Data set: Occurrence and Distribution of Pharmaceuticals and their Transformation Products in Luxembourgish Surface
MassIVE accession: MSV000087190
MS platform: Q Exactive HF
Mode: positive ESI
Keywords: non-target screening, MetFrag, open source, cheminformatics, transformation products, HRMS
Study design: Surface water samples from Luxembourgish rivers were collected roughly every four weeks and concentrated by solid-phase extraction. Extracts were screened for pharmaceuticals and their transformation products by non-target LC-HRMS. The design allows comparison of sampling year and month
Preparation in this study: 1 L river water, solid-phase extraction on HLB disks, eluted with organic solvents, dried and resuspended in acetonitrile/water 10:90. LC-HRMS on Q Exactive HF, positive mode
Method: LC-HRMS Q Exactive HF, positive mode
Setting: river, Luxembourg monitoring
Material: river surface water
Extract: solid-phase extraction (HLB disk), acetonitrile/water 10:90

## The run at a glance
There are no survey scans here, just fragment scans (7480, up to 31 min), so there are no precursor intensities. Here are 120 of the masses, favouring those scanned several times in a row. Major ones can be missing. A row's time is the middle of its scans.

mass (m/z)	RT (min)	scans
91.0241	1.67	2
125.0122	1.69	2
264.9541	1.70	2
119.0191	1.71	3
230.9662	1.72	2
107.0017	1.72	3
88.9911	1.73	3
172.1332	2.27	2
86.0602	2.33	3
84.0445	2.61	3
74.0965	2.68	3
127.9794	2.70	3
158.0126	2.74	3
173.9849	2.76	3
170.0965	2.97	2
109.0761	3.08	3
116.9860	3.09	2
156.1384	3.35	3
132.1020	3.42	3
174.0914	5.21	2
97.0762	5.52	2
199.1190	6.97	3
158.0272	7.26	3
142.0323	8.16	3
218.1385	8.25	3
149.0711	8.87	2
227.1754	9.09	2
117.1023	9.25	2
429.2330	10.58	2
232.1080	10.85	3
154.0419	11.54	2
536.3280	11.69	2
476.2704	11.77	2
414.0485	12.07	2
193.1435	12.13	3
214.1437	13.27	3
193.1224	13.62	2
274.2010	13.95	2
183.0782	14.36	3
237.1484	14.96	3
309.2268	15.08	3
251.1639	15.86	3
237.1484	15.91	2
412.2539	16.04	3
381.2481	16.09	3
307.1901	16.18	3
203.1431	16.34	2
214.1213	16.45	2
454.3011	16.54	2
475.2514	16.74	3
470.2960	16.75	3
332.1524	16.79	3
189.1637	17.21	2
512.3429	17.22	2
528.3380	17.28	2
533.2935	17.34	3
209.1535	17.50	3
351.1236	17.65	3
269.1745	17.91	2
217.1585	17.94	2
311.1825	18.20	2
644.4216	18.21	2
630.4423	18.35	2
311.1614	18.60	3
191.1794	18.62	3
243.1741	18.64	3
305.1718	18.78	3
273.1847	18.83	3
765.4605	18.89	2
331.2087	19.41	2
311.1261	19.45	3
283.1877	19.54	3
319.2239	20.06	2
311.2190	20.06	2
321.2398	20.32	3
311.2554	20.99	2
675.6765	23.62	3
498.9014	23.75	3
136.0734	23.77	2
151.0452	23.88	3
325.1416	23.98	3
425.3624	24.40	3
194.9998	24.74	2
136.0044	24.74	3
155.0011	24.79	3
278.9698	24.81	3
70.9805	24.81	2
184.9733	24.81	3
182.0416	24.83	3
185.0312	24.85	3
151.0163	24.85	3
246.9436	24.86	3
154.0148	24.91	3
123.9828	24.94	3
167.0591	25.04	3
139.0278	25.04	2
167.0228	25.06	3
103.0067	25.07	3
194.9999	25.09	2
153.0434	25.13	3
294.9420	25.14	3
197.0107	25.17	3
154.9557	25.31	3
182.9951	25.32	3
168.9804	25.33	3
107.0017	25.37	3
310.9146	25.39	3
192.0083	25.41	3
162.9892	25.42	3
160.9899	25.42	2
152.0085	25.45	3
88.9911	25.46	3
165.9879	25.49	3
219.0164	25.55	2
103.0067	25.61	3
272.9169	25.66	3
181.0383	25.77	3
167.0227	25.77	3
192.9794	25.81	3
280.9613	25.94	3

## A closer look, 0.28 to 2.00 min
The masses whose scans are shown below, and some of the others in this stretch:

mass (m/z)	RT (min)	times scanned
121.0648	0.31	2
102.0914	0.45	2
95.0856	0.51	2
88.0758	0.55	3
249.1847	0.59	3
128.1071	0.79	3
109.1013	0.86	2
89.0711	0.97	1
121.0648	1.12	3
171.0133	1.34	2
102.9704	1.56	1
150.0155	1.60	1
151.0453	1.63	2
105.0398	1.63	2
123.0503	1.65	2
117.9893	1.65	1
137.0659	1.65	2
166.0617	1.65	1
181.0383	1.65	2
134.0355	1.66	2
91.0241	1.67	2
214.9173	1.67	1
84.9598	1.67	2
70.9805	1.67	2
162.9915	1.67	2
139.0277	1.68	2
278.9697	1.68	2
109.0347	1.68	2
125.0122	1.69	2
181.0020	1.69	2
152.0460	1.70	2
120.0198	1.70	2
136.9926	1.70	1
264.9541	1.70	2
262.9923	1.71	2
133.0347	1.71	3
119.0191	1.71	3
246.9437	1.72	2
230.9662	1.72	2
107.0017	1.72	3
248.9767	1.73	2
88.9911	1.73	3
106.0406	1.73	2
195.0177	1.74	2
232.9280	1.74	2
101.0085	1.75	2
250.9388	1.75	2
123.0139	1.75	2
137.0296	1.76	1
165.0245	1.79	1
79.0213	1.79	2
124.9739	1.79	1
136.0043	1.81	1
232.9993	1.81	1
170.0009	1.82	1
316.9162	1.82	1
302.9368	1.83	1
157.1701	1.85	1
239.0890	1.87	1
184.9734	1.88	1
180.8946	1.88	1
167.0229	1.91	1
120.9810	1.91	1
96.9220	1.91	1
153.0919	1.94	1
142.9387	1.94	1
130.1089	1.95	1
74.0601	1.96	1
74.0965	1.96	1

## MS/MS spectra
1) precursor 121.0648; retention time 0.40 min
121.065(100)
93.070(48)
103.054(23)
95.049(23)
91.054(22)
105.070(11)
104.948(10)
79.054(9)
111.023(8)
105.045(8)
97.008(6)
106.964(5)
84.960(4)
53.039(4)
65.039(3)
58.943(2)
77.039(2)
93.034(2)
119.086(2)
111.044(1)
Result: Composition C8H9O+; not identified further.
Peaks: 53.039 C4H5+ | 65.039 C5H5+ | 77.039 C6H5+ | 79.054 C6H7+ | 91.054 C7H7+ | 93.034 C6H5O+ | 93.070 C7H9+ | 95.049 C6H7O+ | 103.054 C8H7+ | 121.065 C8H9O+ precursor

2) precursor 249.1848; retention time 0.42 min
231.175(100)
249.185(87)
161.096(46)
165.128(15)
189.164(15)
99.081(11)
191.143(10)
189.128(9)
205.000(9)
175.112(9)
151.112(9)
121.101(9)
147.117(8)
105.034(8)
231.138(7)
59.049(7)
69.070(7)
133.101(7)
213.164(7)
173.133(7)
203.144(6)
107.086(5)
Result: Ion C16H25O2+, likely [M+H]+ of C16H24O2; structure open.
Peaks: 59.049 C3H7O+ | 69.070 C5H9+ | 99.081 C6H11O+ | 105.034 C7H5O+ | 107.086 C8H11+ | 121.101 C9H13+ | 133.101 C10H13+ | 147.117 C11H15+ | 151.112 C10H15O+ | 161.096 C11H13O+ | 165.128 C11H17O+ | 173.133 C13H17+ | 175.112 C12H15O+ | 189.128 C13H17O+ | 189.164 C14H21+ | 191.143 C13H19O+ | 203.144 C14H19O+ | 213.164 C16H21+ | 231.175 C16H23O+ | 249.185 C16H25O2+ precursor

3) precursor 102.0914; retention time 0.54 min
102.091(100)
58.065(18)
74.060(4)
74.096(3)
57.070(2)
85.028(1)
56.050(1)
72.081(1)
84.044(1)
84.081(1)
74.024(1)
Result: Composition C5H12NO+; not identified further.
Peaks: 56.050 C3H6N+ | 57.070 C4H9+ | 58.065 C3H8N+ | 72.081 C4H10N+ | 74.060 C3H8NO+ | 74.096 C4H12N+ | 84.081 C5H10N+ | 102.091 C5H12NO+ precursor

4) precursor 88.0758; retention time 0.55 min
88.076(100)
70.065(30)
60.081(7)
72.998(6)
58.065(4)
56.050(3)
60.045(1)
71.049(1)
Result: Ion C4H10NO+, likely [M+H]+ of C4H9NO; structure open.
Peaks: 56.050 C3H6N+ | 58.065 C3H8N+ | 60.045 C2H6NO+ | 60.081 C3H10N+ | 70.065 C4H8N+ | 88.076 C4H10NO+ precursor
Ranked candidates for C4H9NO [M+H]+: 3-iminobutan-2-ol, CC(=N)C(C)O 6% | 4-iminobutan-2-ol, CC(O)CC=N 6% | 4-iminobutan-1-ol, N=CCCCO 5% | not listed 83%

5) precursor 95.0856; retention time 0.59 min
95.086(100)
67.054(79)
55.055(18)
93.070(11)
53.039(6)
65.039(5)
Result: Composition C7H11+; not identified further.
Peaks: 53.039 C4H5+ | 55.055 C4H7+ | 65.039 C5H5+ | 67.054 C5H7+ | 95.086 C7H11+ precursor

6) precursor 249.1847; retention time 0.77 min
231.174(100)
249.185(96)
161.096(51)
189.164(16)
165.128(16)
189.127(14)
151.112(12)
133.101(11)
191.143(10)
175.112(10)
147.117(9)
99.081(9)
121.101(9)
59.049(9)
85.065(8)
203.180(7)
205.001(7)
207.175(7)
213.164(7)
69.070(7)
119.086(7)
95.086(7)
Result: Ion C16H25O2+, likely [M+H]+ of C16H24O2; structure open.
Peaks: 59.049 C3H7O+ | 69.070 C5H9+ | 85.065 C5H9O+ | 95.086 C7H11+ | 99.081 C6H11O+ | 119.086 C9H11+ | 121.101 C9H13+ | 133.101 C10H13+ | 147.117 C11H15+ | 151.112 C10H15O+ | 161.096 C11H13O+ | 165.128 C11H17O+ | 175.112 C12H15O+ | 189.127 C13H17O+ | 189.164 C14H21+ | 191.143 C13H19O+ | 203.180 C15H23+ | 207.175 C14H23O+ | 213.164 C16H21+ | 231.174 C16H23O+ | 249.185 C16H25O2+ precursor

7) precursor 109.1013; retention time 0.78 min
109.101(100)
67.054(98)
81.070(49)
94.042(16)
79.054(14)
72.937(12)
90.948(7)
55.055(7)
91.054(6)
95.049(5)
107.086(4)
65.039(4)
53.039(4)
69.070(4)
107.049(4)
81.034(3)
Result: Composition C8H13+; not identified further.
Peaks: 53.039 C4H5+ | 55.055 C4H7+ | 65.039 C5H5+ | 67.054 C5H7+ | 79.054 C6H7+ | 81.070 C6H9+ | 109.101 C8H13+ precursor

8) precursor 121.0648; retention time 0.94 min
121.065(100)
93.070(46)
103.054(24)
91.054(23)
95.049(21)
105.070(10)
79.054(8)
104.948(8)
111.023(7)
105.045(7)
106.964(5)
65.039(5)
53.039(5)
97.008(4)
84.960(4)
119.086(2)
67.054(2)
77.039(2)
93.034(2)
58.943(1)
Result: Composition C8H9O+; not identified further.
Peaks: 53.039 C4H5+ | 65.039 C5H5+ | 79.054 C6H7+ | 91.054 C7H7+ | 93.070 C7H9+ | 95.049 C6H7O+ | 103.054 C8H7+ | 121.065 C8H9O+ precursor

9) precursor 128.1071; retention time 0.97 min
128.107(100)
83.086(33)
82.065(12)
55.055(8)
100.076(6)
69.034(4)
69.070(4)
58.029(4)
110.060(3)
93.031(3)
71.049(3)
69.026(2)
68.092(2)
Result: Composition C7H14NO+; not identified further.
Peaks: 55.055 C4H7+ | 58.029 C2H4NO+ | 69.034 C4H5O+ | 69.070 C5H9+ | 71.049 C4H7O+ | 82.065 C5H8N+ | 83.086 C6H11+ | 100.076 C5H10NO+ | 128.107 C7H14NO+ precursor
Ranked candidates for C7H13NO [M+H]+: N-Cyclohexylformamide, O=CNC1CCCCC1 21% | not listed 79%

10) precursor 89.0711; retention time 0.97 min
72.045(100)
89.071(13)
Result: Composition C3H9N2O+; not identified further. Possibly formed in the source.
Peaks: 72.045 C3H6NO+ | 89.071 C3H9N2O+ precursor

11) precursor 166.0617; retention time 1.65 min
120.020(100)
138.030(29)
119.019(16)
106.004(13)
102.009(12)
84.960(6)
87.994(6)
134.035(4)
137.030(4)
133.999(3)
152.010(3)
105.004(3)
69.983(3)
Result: Ion C7H8N3O2+, likely [M+H]+ of C7H7N3O2; structure open.
Peaks: 106.004 C4N3O+ | 134.035 C6H4N3O+ | 138.030 C5H4N3O2+

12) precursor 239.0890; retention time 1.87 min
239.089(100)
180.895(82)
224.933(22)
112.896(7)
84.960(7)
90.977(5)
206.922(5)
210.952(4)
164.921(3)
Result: Composition C10H16NaO5+; not identified further. Another ion of the same compound would help confirm this. Much of the strong signal is not assigned to this ion.

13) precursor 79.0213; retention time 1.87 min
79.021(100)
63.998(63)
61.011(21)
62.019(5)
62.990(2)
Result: Dimethyl sulfoxide, C[S+](C)[O-]; C2H6OS, [M+H]+. No standard was run.
Peaks: 61.011 C2H5S+ | 79.021 C2H7OS+ precursor
Ranked candidates for C2H6OS [M+H]+: Dimethyl sulfoxide, C[S+](C)[O-] 90% | not listed 10%

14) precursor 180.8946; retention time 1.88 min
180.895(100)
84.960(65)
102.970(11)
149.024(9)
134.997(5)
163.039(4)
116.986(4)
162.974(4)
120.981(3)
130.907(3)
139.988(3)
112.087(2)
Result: Likely inorganic or metal-containing ion.

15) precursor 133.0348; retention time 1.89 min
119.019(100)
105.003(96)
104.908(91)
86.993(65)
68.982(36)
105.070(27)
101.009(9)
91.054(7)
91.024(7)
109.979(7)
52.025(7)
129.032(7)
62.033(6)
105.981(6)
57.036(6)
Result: Reads as magnesium adduct ion (MgC3H9O4+).

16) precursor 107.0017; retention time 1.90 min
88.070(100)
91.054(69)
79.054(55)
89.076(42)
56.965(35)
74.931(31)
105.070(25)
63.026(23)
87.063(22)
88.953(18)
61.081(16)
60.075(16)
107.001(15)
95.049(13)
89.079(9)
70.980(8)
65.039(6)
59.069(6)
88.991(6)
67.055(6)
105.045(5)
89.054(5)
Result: Likely inorganic or metal-containing ion. This scan alone may not settle the call.

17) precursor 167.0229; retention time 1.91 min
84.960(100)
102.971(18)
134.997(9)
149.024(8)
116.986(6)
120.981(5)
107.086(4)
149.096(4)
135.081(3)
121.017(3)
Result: Reads as calcium adduct ion (CaC3H11O5+).

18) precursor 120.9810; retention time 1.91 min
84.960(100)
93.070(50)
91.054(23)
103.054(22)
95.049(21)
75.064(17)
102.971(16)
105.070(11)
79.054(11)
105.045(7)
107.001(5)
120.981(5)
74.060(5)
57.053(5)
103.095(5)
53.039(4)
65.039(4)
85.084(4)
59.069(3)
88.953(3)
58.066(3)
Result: Likely inorganic or metal-containing ion. This scan alone may not settle the call.

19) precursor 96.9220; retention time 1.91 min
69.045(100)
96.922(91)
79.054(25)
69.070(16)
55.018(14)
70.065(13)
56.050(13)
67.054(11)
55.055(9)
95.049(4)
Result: Formula: undetermined. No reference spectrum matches.

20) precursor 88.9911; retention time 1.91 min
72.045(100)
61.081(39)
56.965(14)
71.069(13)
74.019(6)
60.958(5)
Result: Likely inorganic or metal-containing ion. This scan alone may not settle the call.

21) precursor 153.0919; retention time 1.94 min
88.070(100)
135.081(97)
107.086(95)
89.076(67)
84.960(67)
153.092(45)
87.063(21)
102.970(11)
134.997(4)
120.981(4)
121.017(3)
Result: Mass differences fit H2O to 135.081, CH2O2 to 107.086, CH2O2 + H2O to 89.076. Fragments with one fitting formula: 135.081 C9H11O+, 107.086 C8H11+. Formula: undetermined. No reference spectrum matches.

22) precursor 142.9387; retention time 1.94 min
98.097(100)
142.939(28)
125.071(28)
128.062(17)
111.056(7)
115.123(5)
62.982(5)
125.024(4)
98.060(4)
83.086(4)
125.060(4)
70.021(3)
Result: Formula: undetermined. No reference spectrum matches.

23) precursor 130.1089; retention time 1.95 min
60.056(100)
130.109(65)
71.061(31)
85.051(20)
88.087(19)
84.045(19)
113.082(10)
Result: Ion C4H12N5+, likely [M+H]+ of C4H11N5; structure open. Likely class: Organonitrogen compounds.
Peaks: 71.061 C3H7N2+ | 88.087 C3H10N3+ | 113.082 C4H9N4+ | 130.109 C4H12N5+ precursor

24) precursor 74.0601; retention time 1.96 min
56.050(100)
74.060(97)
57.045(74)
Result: Ion C3H8NO+, likely [M+H]+ of C3H7NO; structure open.
Peaks: 56.050 C3H6N+ | 74.060 C3H8NO+ precursor
Ranked candidates for C3H7NO [M+H]+: N-Methylacetamide, CNC(C)=O 18% | Dimethylformamide, CN(C)C=O 8% | Oxazolidine, C1COCN1 5% | Acetone oxime, CC(C)=NO 5% | Propanamide, CCC(N)=O 4% | not listed 60%

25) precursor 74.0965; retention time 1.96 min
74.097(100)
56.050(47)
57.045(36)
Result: Composition C4H12N+; not identified further.

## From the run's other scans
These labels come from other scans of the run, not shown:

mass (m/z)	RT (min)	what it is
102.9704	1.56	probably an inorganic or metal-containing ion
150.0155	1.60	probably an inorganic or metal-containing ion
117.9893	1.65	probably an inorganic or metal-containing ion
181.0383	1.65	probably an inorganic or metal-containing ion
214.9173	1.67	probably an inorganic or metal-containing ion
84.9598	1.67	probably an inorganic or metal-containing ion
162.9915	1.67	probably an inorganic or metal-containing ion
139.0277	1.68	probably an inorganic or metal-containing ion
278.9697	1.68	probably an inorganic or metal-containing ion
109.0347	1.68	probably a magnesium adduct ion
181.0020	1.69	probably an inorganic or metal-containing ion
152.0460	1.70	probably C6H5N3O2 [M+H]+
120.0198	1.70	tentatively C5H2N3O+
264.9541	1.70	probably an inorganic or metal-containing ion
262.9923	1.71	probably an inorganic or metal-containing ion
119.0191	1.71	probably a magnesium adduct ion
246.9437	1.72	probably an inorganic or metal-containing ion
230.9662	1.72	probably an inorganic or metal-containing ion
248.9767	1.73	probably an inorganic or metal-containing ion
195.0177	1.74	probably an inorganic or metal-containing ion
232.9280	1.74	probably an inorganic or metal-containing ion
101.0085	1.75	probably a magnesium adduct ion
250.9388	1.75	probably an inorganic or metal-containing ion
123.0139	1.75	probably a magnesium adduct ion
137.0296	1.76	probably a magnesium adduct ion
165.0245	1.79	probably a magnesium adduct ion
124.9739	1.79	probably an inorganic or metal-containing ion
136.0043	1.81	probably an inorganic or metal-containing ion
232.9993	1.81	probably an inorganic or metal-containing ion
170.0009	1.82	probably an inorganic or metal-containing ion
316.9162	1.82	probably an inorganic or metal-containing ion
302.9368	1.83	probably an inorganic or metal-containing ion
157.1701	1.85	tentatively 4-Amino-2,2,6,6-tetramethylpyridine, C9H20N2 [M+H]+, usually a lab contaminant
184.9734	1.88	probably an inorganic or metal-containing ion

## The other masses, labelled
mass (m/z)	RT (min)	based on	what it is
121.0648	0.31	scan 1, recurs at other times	C8H9O+ (perhaps background, or a peak's tail)
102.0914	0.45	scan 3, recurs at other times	C5H12NO+ (perhaps background, or a peak's tail)
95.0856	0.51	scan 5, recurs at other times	C7H11+ (perhaps background, or a peak's tail)
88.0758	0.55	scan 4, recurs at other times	probably C4H9NO [M+H]+ (perhaps background, or a peak's tail)
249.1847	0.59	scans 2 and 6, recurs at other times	probably C16H24O2 [M+H]+ (perhaps background, or a peak's tail)
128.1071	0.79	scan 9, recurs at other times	C7H14NO+ (perhaps background, or a peak's tail)
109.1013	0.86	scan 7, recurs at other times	C8H13+ (perhaps background, or a peak's tail)
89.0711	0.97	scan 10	C3H9N2O+
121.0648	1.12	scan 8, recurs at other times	C8H9O+ (perhaps background, or a peak's tail)
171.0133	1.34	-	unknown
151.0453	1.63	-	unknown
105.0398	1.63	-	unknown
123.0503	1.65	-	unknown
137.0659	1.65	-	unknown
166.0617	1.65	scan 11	probably C7H7N3O2 [M+H]+
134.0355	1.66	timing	probably [M+H-H2O]+ of the molecule that gives 152.0460 (C6H5N3O2)
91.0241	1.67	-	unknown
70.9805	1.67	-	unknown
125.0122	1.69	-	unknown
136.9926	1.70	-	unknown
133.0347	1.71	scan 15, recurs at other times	probably a magnesium adduct ion (perhaps background, or a peak's tail)
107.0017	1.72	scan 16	probably an inorganic or metal-containing ion
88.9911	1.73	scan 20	probably an inorganic or metal-containing ion
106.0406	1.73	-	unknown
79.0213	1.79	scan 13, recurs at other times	Dimethyl sulfoxide, C2H6OS [M+H]+, usually a lab contaminant (perhaps background, or a peak's tail)
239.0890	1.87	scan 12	probably C10H16NaO5+ (the spectrum may be mixed)
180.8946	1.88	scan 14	probably an inorganic or metal-containing ion
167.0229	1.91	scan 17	probably a calcium adduct ion
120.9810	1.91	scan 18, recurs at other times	probably an inorganic or metal-containing ion (perhaps background, or a peak's tail)
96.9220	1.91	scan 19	unknown
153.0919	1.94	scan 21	unknown
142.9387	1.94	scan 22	unknown
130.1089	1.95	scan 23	probably C4H11N5 [M+H]+
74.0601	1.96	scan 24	probably C3H7NO [M+H]+
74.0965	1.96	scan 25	probably C4H12N+

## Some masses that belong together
- At 1.70 min, 2 masses probably come from one molecule, C6H5N3O2: 152.0460 [M+H]+ and 134.0355 [M+H-H2O]+.